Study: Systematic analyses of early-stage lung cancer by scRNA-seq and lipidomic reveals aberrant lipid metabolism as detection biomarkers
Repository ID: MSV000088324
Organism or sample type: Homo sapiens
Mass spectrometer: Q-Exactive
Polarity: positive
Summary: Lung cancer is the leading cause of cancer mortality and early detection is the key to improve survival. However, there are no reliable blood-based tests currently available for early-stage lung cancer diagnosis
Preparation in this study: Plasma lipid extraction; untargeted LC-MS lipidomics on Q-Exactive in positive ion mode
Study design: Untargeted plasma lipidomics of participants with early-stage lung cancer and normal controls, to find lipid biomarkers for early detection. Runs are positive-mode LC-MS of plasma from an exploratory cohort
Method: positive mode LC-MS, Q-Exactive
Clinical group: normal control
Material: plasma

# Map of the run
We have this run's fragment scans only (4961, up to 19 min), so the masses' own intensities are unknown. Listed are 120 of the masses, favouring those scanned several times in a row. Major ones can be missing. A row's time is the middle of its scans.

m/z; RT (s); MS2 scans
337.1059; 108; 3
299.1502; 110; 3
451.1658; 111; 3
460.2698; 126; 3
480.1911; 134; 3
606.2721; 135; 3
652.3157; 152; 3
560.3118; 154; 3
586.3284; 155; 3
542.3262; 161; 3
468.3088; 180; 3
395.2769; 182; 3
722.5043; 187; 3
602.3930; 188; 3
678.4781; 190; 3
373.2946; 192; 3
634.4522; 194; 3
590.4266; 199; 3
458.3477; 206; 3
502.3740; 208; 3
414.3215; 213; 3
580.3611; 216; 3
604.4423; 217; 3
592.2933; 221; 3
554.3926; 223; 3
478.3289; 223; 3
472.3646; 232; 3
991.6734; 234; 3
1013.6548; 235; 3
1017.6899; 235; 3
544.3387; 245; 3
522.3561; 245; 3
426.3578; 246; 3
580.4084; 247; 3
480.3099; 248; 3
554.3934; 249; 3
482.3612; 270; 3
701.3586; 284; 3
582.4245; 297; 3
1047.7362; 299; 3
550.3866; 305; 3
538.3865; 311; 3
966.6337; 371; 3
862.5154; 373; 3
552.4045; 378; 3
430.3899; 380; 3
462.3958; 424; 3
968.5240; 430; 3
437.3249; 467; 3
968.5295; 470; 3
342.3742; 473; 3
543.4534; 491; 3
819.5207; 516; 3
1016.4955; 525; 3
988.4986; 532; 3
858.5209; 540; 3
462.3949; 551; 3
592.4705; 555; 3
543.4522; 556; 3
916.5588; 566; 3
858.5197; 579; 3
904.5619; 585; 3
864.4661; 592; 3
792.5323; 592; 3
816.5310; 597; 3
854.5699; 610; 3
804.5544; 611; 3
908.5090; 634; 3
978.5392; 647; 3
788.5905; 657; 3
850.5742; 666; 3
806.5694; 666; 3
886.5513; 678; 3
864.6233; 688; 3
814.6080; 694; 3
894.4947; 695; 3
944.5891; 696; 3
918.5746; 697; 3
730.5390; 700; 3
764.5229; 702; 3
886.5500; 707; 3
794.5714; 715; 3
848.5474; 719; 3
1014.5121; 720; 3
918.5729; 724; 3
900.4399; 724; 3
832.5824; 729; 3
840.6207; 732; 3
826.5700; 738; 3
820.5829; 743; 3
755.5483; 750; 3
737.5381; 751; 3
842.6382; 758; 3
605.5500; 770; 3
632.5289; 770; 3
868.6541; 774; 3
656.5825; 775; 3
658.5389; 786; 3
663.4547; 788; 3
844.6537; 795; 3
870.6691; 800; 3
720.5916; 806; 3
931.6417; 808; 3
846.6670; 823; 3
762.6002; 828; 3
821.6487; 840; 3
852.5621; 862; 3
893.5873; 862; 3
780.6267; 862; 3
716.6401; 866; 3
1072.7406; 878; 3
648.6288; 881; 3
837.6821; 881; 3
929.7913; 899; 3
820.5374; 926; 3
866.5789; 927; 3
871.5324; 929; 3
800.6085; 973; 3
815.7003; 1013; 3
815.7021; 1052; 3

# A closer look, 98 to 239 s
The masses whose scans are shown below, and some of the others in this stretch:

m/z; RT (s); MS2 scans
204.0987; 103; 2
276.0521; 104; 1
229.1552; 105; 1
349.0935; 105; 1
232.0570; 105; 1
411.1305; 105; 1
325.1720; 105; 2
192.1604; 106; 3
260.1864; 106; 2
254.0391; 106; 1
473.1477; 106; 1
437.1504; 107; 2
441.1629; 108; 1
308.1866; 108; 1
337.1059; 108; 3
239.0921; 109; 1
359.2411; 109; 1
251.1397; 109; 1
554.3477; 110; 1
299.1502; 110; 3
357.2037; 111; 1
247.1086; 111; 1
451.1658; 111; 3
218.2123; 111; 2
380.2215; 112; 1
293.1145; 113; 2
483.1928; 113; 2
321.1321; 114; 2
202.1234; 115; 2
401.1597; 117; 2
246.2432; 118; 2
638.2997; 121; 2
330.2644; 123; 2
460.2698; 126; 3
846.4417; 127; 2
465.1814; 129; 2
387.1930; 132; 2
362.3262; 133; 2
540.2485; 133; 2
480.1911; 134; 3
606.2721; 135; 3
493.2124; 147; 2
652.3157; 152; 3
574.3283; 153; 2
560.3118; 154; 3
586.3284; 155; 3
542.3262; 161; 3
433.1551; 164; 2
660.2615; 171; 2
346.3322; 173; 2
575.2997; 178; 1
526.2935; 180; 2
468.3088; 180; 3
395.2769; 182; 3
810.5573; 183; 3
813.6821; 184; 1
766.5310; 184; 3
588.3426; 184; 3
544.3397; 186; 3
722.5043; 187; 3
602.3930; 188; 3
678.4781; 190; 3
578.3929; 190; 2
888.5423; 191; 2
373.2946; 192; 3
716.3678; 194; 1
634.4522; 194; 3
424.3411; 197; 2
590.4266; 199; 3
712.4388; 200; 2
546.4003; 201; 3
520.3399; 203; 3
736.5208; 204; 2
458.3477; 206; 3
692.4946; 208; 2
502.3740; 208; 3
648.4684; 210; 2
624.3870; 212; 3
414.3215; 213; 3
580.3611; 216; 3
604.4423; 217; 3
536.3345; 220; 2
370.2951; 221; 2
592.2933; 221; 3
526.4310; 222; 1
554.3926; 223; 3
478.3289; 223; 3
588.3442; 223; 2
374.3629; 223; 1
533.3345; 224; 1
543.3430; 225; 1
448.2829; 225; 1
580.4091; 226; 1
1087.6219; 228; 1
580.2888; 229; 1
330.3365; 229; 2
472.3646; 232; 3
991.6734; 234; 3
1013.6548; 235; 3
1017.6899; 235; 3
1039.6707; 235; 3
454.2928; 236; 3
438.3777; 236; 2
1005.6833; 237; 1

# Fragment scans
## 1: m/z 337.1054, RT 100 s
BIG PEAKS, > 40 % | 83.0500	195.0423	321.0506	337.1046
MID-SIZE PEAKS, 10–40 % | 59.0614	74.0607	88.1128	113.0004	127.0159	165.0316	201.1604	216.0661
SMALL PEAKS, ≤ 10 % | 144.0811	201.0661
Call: Ion formula probably C15H22KO6+. Another ion of the same compound would help confirm this.

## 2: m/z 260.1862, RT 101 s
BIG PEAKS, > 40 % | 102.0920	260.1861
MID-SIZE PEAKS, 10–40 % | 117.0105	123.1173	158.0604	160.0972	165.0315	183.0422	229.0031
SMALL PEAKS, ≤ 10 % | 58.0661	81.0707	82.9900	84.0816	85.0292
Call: Ion formula probably C13H26NO4+.
Assigned peaks: 58.0661: C3H8N+; 81.0707: C6H9+; 84.0816: C5H10N+; 85.0292: C4H5O2+; 102.0920: C5H12NO+; 123.1173: C9H15+; 160.0972: C7H14NO3+; 260.1861: C13H26NO4+ (precursor)

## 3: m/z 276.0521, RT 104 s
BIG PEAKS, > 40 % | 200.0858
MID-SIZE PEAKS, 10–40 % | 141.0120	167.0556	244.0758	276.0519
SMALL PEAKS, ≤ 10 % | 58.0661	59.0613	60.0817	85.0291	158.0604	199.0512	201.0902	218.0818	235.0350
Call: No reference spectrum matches. Formula: undetermined. By mass alone: 85.0291 C4H5O2+, 60.0817 C3H10N+, 59.0613 C2H7N2+, 58.0661 C3H8N+.

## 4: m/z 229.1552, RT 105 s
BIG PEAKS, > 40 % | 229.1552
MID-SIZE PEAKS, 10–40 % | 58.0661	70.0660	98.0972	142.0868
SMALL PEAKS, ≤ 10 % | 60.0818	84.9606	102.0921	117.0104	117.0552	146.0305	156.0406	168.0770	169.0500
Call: Composition C11H21N2O3+; not identified further. A better scan would help confirm this.
Assigned peaks: 58.0661: C3H8N+; 60.0818: C3H10N+; 70.0660: C4H8N+; 98.0972: C6H12N+; 102.0921: C5H12NO+; 117.0552: C5H9O3+; 142.0868: C7H12NO2+ (loss of C4H9NO); 229.1552: C11H21N2O3+ (precursor)
Structure candidates for C11H20N2O3 [M]+, most likely first: Tmap, CC(C(=O)N1CCCC1C(=O)[O-])[N+](C)(C)C, p=0.14; other, p=0.86

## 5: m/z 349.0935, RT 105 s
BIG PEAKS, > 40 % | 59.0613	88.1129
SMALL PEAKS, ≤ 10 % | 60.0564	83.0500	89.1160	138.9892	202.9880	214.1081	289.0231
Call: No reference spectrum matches. Formula: undetermined. By mass alone: 88.1129 C5H14N+, 59.0613 C2H7N2+.

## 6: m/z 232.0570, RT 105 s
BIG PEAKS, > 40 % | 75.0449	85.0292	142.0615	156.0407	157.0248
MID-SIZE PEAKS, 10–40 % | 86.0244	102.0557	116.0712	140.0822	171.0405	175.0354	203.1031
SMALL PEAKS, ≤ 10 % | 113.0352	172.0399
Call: Ion formula probably C7H10N3O6+.
Assigned peaks: 75.0449: C3H7O2+; 85.0292: C4H5O2+; 86.0244: C3H4NO2+; 102.0557: C4H8NO2+; 113.0352: C4H5N2O2+; 116.0712: C5H10NO2+; 142.0615: C5H8N3O2+ (loss of C2H2O4); 156.0407: C5H6N3O3+ (loss of C2H4O3); 157.0248: C5H5N2O4+ (loss of C2H5NO2); 171.0405: C6H7N2O4+ (loss of CH3NO2); 175.0354: C5H7N2O5+ (loss of C2H3NO)

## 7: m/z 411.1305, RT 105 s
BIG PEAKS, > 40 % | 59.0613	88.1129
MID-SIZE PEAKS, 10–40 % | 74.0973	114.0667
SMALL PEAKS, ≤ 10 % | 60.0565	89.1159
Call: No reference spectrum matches. Candidate ion formulas, none certain: C20H19N4O6+ 0.20. By mass alone: 88.1129 C5H14N+, 74.0973 C4H12N+, 59.0613 C2H7N2+.

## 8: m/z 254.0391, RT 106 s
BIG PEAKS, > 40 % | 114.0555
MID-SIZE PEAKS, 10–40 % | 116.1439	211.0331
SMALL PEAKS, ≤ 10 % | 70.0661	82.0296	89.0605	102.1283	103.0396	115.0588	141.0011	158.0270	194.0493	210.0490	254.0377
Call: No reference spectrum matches. Formula: undetermined. Mass differences fit HNCO to 211.0331. By mass alone: 103.0396 C4H7O3+.

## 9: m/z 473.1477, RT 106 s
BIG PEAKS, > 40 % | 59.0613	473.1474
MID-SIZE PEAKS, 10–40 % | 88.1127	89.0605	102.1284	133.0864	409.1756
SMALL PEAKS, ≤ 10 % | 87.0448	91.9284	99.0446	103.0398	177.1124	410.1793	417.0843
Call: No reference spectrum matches. Formula: undetermined. By mass alone: 103.0398 C4H7O3+, 102.1284 C6H16N+, 89.0605 C4H9O2+, 88.1127 C5H14N+, 87.0448 C4H7O2+, 59.0613 C2H7N2+. Possible markers: 89.0605 (polyethylene glycol unit).

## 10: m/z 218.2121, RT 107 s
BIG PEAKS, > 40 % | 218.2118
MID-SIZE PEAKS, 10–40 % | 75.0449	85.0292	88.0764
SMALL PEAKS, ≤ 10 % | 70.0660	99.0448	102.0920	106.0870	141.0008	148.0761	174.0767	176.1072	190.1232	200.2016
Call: Ion C12H28NO2+, likely [M+H]+ of C12H27NO2; structure open.
Assigned peaks: 70.0660: C4H8N+; 75.0449: C3H7O2+; 88.0764: C4H10NO+; 102.0920: C5H12NO+; 106.0870: C4H12NO2+; 200.2016: C12H26NO+ (loss of H2O); 218.2118: C12H28NO2+ (precursor)
Structure candidates, most likely first: 2-[2-hydroxyethyl(octyl)amino]ethanol, CCCCCCCCN(CCO)CCO as [M+H]+, p=0.26; Dodecanoic acid, CCCCCCCCCCCC(=O)O as [M+NH4]+, p=0.20; other, p=0.54

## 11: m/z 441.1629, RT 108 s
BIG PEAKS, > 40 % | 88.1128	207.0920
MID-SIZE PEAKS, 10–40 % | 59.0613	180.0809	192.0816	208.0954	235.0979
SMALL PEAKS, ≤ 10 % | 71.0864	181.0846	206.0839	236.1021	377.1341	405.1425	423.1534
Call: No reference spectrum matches. Candidate ion formulas, none certain: C19H21N8O5+ 0.17; C21H26N2NaO7+ 0.16. By mass alone: 88.1128 C5H14N+, 71.0864 C5H11+, 59.0613 C2H7N2+.

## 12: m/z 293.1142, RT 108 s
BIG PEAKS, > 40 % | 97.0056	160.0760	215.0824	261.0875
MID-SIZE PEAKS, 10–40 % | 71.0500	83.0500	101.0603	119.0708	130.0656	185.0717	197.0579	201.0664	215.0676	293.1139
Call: Probably not a sample metabolite as such: calcium adduct ion, CaC11H22N2O3Na+.

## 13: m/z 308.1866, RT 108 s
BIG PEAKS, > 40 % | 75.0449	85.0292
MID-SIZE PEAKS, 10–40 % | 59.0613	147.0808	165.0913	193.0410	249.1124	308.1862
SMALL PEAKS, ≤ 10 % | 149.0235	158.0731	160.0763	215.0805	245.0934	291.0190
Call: Ion formula probably C17H26NO4+.
Assigned peaks: 75.0449: C3H7O2+; 85.0292: C4H5O2+; 147.0808: C10H11O+; 149.0235: C8H5O3+; 160.0763: C10H10NO+; 165.0913: C10H13O2+; 249.1124: C14H17O4+ (loss of C3H9N); 308.1862: C17H26NO4+ (precursor)

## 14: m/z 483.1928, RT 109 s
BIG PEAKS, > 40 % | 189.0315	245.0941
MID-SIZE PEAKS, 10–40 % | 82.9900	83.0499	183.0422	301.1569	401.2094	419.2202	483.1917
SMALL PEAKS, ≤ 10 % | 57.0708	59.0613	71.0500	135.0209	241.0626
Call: Likely metal adduct ion.

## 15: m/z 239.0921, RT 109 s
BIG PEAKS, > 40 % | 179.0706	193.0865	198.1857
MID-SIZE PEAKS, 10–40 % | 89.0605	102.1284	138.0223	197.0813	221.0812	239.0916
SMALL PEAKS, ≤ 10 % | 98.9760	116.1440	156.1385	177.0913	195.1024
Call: Ion C12H15O5+, likely [M+H]+ of C12H14O5; structure open.
Assigned peaks: 89.0605: C4H9O2+; 177.0913: C11H13O2+ (loss of CH2O3); 179.0706: C10H11O3+ (loss of C2H4O2); 193.0865: C11H13O3+ (loss of CH2O2); 195.1024: C11H15O3+ (loss of CO2); 197.0813: C10H13O4+ (loss of C2H2O); 221.0812: C12H13O4+ (loss of H2O); 239.0916: C12H15O5+ (precursor)

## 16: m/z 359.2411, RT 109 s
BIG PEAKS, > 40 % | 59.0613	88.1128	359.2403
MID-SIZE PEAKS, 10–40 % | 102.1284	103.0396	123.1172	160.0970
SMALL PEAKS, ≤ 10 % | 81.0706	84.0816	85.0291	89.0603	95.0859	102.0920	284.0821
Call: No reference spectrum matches. Candidate ion formulas, none certain: C15H31N6O4+ 0.09. By mass alone: 123.1172 C9H15+, 103.0396 C4H7O3+, 102.1284 C6H16N+, 95.0859 C7H11+, 89.0603 C4H9O2+, 88.1128 C5H14N+, 85.0291 C4H5O2+, 84.0816 C5H10N+, 81.0706 C6H9+, 59.0613 C2H7N2+.

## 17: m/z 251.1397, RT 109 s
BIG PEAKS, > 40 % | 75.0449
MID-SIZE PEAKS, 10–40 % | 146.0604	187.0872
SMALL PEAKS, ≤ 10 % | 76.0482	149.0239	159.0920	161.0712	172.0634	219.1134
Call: Ion formula probably C13H19N2O3+.
Assigned peaks: 75.0449: C3H7O2+; 146.0604: C9H8NO+; 159.0920: C10H11N2+ (loss of C3H8O3); 187.0872: C11H11N2O+

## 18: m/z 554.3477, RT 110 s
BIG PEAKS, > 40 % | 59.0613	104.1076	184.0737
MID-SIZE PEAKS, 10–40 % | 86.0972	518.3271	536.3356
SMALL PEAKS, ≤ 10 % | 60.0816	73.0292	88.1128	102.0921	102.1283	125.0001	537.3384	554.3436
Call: Tentatively the lipid PC 18:0;O (C26H52NO9P, [M+H]+).
Assigned peaks: 60.0816: C3H10N+; 73.0292: C3H5O2+; 86.0972: C5H12N+; 88.1128: C5H14N+; 102.1283: C6H16N+; 104.1076: C5H14NO+; 125.0001: C2H6O4P+; 518.3271: C26H49NO7P+ (loss of 2 H2O); 536.3356: C26H51NO8P+ (loss of H2O); 554.3436: C26H53NO9P+ (precursor)

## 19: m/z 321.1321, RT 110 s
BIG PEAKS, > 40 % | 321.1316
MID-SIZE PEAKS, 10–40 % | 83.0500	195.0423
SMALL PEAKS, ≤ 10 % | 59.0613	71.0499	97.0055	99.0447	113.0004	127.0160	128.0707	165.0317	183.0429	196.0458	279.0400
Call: Ion formula probably C15H22NaO6+. Another ion of the same compound would help confirm this.
Assigned peaks: 71.0499: C4H7O+; 83.0500: C5H7O+; 99.0447: C5H7O2+; 127.0160: C7H4NaO+; 321.1316: C15H22NaO6+ (precursor)

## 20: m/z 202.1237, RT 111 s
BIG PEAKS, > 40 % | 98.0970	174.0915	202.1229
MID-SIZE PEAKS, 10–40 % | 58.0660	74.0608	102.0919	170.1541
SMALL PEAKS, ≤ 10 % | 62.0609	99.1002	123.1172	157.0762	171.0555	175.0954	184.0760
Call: Ion formula probably C13H16NO+. A better scan would help confirm this.
Assigned peaks: 58.0660: C3H8N+; 62.0609: C2H8NO+; 74.0608: C3H8NO+; 98.0970: C6H12N+; 102.0919: C5H12NO+; 174.0915: C11H12NO+ (loss of C2H4); 202.1229: C13H16NO+ (precursor)
Structure candidates for C13H15NO [M+H]+, most likely first: 6-ethoxy-2,4-dimethylquinoline, CCOc1ccc2nc(C)cc(C)c2c1, p=0.21; other, p=0.79

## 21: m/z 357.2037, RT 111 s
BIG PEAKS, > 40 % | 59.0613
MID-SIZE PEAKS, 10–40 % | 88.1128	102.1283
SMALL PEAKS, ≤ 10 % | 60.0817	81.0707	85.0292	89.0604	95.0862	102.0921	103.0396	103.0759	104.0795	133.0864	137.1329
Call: Ion formula probably C22H29O4+. A better scan would help confirm this. Some main peaks are unassigned, so the spectrum may be mixed.

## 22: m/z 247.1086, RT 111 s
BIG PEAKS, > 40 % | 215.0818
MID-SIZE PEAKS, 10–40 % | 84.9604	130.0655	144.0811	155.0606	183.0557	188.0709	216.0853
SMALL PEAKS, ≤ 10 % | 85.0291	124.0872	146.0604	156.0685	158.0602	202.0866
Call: Ion C13H15N2O3+, likely [M+H]+ of C13H14N2O3; structure open.
Assigned peaks: 85.0291: C4H5O2+; 130.0655: C9H8N+; 144.0811: C10H10N+; 146.0604: C9H8NO+; 155.0606: C10H7N2+ (loss of C3H8O3); 158.0602: C10H8NO+ (loss of C3H7NO2); 183.0557: C11H7N2O+; 188.0709: C11H10NO2+ (loss of C2H5NO); 202.0866: C12H12NO2+ (loss of CH3NO); 215.0818: C12H11N2O2+ (loss of CH4O)

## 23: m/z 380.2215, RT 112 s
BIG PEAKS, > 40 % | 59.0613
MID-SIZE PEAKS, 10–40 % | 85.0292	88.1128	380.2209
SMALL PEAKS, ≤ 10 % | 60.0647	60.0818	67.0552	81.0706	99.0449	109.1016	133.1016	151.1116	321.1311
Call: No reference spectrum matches. Formula: undetermined. By mass alone: 88.1128 C5H14N+, 85.0292 C4H5O2+, 59.0613 C2H7N2+. Possible markers: 85.0292 (the acylcarnitine marker).

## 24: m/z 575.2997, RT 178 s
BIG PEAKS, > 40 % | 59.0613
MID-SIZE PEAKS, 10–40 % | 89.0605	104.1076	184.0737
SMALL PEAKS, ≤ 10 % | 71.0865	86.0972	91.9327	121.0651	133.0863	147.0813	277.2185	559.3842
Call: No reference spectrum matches. Formula: undetermined. By mass alone: 104.1076 C5H14NO+, 89.0605 C4H9O2+, 86.0972 C5H12N+, 59.0613 C2H7N2+.

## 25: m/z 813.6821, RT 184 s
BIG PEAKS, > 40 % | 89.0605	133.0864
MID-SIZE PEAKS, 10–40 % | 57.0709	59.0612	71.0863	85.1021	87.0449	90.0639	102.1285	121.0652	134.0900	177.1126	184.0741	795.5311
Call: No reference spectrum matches. Formula: undetermined. By mass alone: 102.1285 C6H16N+, 89.0605 C4H9O2+, 87.0449 C4H7O2+, 85.1021 C6H13+, 71.0863 C5H11+, 59.0612 C2H7N2+, 57.0709 C4H9+. Possible markers: 89.0605 (polyethylene glycol unit).

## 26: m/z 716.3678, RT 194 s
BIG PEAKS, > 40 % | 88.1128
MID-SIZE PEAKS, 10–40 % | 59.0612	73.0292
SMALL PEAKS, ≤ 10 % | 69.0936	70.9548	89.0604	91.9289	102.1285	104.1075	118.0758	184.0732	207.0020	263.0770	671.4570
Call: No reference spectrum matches. Formula: undetermined. By mass alone: 102.1285 C6H16N+, 88.1128 C5H14N+, 73.0292 C3H5O2+, 59.0612 C2H7N2+.

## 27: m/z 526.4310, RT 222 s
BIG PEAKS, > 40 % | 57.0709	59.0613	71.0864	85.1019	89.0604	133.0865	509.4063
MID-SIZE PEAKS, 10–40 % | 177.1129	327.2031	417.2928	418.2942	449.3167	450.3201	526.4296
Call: Ion C27H60NO8+, likely [M+NH4]+ of C27H56O8; structure open. Class: Organooxygen compounds.
Assigned peaks: 57.0709: C4H9+; 71.0864: C5H11+; 85.1019: C6H13+; 327.2031: C14H31O8+; 509.4063: C27H57O8+ (loss of NH3); 526.4296: C27H60NO8+ (precursor)
Structure candidates for C27H56O8 [M+NH4]+, most likely first: CCCCCCCCCCCCCOCCOCCOCCOCCOCCOCCOCCO, p=0.29; CC(C)CCCCCCCCCCOCCOCCOCCOCCOCCOCCOCCO, p=0.12; other, p=0.59

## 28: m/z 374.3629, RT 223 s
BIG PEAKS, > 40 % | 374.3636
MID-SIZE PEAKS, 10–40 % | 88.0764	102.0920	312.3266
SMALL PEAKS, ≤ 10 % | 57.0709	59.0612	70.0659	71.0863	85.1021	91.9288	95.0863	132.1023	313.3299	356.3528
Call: [M+H]+ of C22H47NO3; a weak lead is 2-[hexadecyl-[2-(2-hydroxyethoxy)ethyl]amino]ethanol, CCCCCCCCCCCCCCCCN(CCO)CCOCCO or something close to it.
Assigned peaks: 57.0709: C4H9+; 70.0659: C4H8N+; 71.0863: C5H11+; 88.0764: C4H10NO+; 102.0920: C5H12NO+; 312.3266: C20H42NO+ (loss of C2H6O2); 356.3528: C22H46NO2+ (loss of H2O); 374.3636: C22H48NO3+ (precursor)

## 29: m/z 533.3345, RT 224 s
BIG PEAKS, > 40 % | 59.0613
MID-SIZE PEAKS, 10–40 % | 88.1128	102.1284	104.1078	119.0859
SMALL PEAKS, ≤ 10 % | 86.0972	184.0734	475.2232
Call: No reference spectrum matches. Candidate ion formulas, none certain: C26H50N2O7P+ 0.22; C28H45N4O6+ 0.13. By mass alone: 119.0859 C9H11+, 104.1078 C5H14NO+, 102.1284 C6H16N+, 88.1128 C5H14N+, 86.0972 C5H12N+, 59.0613 C2H7N2+.

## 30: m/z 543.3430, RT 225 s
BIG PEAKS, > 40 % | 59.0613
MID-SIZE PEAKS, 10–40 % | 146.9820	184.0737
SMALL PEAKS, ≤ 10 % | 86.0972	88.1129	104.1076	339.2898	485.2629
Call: Ion formula probably C31H47N2O6+. Another ion of the same compound would help confirm this.
Assigned peaks: 59.0613: C2H7N2+; 86.0972: C5H12N+; 88.1129: C5H14N+; 104.1076: C5H14NO+; 339.2898: C21H39O3+

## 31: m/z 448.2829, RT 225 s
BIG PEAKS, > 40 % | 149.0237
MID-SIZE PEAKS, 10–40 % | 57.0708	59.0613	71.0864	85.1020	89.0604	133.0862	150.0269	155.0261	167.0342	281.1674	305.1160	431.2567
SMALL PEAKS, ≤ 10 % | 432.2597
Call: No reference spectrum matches. Candidate ion formulas, none certain: C24H38N3O5+ 0.36. Mass differences fit NH3 to 431.2567. By mass alone: 89.0604 C4H9O2+, 85.1020 C6H13+, 71.0864 C5H11+, 59.0613 C2H7N2+, 57.0708 C4H9+. Possible markers: 89.0604 (polyethylene glycol unit).

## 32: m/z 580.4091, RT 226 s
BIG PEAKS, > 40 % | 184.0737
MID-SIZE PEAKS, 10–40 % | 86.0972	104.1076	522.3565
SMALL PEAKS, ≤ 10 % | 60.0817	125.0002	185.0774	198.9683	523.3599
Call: Ion formula probably C28H59N3O7P+.
Assigned peaks: 86.0972: C5H12N+; 104.1076: C5H14NO+; 522.3565: C26H53NO7P+ (loss of C2H6N2)

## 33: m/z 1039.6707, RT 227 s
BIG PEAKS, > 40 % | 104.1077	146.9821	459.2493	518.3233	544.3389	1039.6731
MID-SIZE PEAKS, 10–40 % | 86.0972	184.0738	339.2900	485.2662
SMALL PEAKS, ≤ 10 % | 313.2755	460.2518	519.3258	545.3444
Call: Likely the lipid LPC 18:2 (C26H50NO7P, [2M+H]+). Another ion of the same compound would help confirm this.
Assigned peaks: 86.0972: C5H12N+; 104.1077: C5H14NO+; 313.2755: C19H37O3+; 339.2900: C21H39O3+; 1039.6731: C52H101N2O14P2+ (precursor)

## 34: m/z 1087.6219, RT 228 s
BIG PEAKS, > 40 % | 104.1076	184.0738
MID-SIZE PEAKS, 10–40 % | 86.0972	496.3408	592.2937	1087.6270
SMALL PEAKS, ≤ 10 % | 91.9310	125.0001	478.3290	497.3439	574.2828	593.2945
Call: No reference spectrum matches. Formula: undetermined. By mass alone: 104.1076 C5H14NO+, 86.0972 C5H12N+. Possible markers: 104.1076 (choline).

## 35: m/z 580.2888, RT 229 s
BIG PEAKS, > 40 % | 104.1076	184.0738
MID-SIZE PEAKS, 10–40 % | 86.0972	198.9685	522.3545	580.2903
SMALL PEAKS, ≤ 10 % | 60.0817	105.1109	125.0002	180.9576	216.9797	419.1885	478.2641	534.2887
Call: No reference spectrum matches. Candidate ion formulas, none certain: C26H47NO11P+ 0.08. By mass alone: 104.1076 C5H14NO+, 86.0972 C5H12N+, 60.0817 C3H10N+. Possible markers: 104.1076 (choline).

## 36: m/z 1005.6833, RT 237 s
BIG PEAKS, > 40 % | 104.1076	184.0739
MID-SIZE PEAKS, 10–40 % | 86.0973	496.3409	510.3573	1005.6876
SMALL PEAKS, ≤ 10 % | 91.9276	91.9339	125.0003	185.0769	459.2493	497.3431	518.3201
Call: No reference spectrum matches. Formula: undetermined. By mass alone: 104.1076 C5H14NO+, 86.0973 C5H12N+. Possible markers: 104.1076 (choline).

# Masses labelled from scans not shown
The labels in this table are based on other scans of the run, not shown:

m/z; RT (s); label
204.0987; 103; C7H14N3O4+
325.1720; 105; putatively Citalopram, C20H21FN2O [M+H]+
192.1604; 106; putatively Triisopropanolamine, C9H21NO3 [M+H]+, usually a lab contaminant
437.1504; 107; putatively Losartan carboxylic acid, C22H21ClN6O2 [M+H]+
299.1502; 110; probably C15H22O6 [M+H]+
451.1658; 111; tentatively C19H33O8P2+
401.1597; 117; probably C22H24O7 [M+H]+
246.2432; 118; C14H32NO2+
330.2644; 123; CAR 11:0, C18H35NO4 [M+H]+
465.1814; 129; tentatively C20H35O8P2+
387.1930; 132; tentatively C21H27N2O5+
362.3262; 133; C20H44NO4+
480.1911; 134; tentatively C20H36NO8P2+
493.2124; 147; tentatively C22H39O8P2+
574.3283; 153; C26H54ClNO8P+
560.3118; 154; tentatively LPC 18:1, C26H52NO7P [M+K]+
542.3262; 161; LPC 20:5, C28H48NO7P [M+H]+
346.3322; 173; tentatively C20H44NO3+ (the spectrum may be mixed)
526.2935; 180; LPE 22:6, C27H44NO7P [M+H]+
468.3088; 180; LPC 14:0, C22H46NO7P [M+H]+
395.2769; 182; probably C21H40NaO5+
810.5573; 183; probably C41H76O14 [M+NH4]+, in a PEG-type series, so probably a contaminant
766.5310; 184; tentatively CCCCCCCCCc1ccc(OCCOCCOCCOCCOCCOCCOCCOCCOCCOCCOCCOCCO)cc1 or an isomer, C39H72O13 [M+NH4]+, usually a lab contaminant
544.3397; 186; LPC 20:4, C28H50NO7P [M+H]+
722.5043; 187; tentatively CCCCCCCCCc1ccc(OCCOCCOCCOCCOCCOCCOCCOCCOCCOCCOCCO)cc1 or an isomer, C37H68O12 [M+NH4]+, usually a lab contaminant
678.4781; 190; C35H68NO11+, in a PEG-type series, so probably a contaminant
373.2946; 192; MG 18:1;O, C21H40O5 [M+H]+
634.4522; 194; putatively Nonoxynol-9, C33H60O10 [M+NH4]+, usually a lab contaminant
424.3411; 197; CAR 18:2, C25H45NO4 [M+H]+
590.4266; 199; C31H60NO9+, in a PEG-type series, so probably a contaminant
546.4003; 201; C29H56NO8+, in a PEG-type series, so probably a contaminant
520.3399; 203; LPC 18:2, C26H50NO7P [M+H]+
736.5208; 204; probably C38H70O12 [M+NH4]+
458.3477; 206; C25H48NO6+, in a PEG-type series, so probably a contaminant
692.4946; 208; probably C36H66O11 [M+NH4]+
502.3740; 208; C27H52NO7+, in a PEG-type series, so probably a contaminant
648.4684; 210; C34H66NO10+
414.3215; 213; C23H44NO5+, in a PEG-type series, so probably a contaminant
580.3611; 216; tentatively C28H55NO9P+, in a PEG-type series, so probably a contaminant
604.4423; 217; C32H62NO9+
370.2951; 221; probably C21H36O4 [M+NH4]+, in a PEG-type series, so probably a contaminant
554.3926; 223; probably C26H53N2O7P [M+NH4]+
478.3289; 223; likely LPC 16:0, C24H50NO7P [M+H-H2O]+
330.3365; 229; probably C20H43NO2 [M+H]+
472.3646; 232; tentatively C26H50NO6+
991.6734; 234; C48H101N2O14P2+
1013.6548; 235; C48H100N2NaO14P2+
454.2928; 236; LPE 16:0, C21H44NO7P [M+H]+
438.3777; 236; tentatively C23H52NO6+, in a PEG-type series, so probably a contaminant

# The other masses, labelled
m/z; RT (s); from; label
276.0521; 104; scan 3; unknown
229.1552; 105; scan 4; probably C11H21N2O3+
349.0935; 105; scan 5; unknown
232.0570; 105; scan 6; tentatively C7H10N3O6+
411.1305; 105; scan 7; unknown
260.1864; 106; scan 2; tentatively C13H26NO4+
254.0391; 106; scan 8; unknown
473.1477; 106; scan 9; unknown
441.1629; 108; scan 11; unknown
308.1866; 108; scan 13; tentatively C17H26NO4+
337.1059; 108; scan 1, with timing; probably [M+K]+ of the molecule that gives 299.1502 (C15H22O6)
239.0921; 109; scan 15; probably C12H14O5 [M+H]+
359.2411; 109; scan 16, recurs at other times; unknown (perhaps background, or a peak's tail)
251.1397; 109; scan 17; tentatively C13H19N2O3+
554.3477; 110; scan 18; tentatively PC 18:0;O, C26H52NO9P [M+H]+
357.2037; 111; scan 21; tentatively C22H29O4+ (the spectrum may be mixed)
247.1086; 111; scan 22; probably C13H14N2O3 [M+H]+
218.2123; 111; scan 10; probably C12H27NO2 [M+H]+
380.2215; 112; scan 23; unknown
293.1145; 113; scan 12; probably a calcium adduct ion
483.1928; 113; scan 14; probably a metal adduct ion
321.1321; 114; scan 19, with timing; probably [M+Na]+ of the molecule that gives 299.1502 (C15H22O6)
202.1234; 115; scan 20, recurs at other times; tentatively C13H16NO+ (perhaps background, or a peak's tail)
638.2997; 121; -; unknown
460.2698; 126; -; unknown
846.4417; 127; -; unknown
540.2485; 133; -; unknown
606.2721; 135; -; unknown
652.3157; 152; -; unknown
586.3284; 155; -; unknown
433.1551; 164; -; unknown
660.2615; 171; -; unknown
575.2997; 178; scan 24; unknown
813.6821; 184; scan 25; unknown
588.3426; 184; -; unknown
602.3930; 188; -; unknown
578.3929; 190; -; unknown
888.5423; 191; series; probably an ethoxylated polymer, one of a series with steps of C2H4O
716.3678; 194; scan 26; unknown
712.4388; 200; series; probably an ethoxylated polymer, one of a series with steps of C2H4O
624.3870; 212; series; probably an ethoxylated polymer, one of a series with steps of C2H4O
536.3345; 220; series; probably an ethoxylated polymer, one of a series with steps of C2H4O
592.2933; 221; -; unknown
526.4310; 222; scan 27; probably C27H56O8 [M+NH4]+
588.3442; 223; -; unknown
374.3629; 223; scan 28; tentatively 2-[hexadecyl-[2-(2-hydroxyethoxy)ethyl]amino]ethanol or an isomer, C22H47NO3 [M+H]+, usually a lab contaminant
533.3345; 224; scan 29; unknown
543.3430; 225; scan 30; tentatively C31H47N2O6+
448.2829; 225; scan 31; unknown
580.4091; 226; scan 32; tentatively C28H59N3O7P+
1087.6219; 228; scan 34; unknown
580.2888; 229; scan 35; unknown
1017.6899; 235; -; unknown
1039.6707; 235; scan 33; likely LPC 18:2, C26H50NO7P [2M+H]+
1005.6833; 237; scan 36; unknown

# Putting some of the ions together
- At 110 s, 3 masses probably come from one molecule, C15H22O6: 299.1502 [M+H]+, 321.1321 [M+Na]+ and 337.1059 [M+K]+.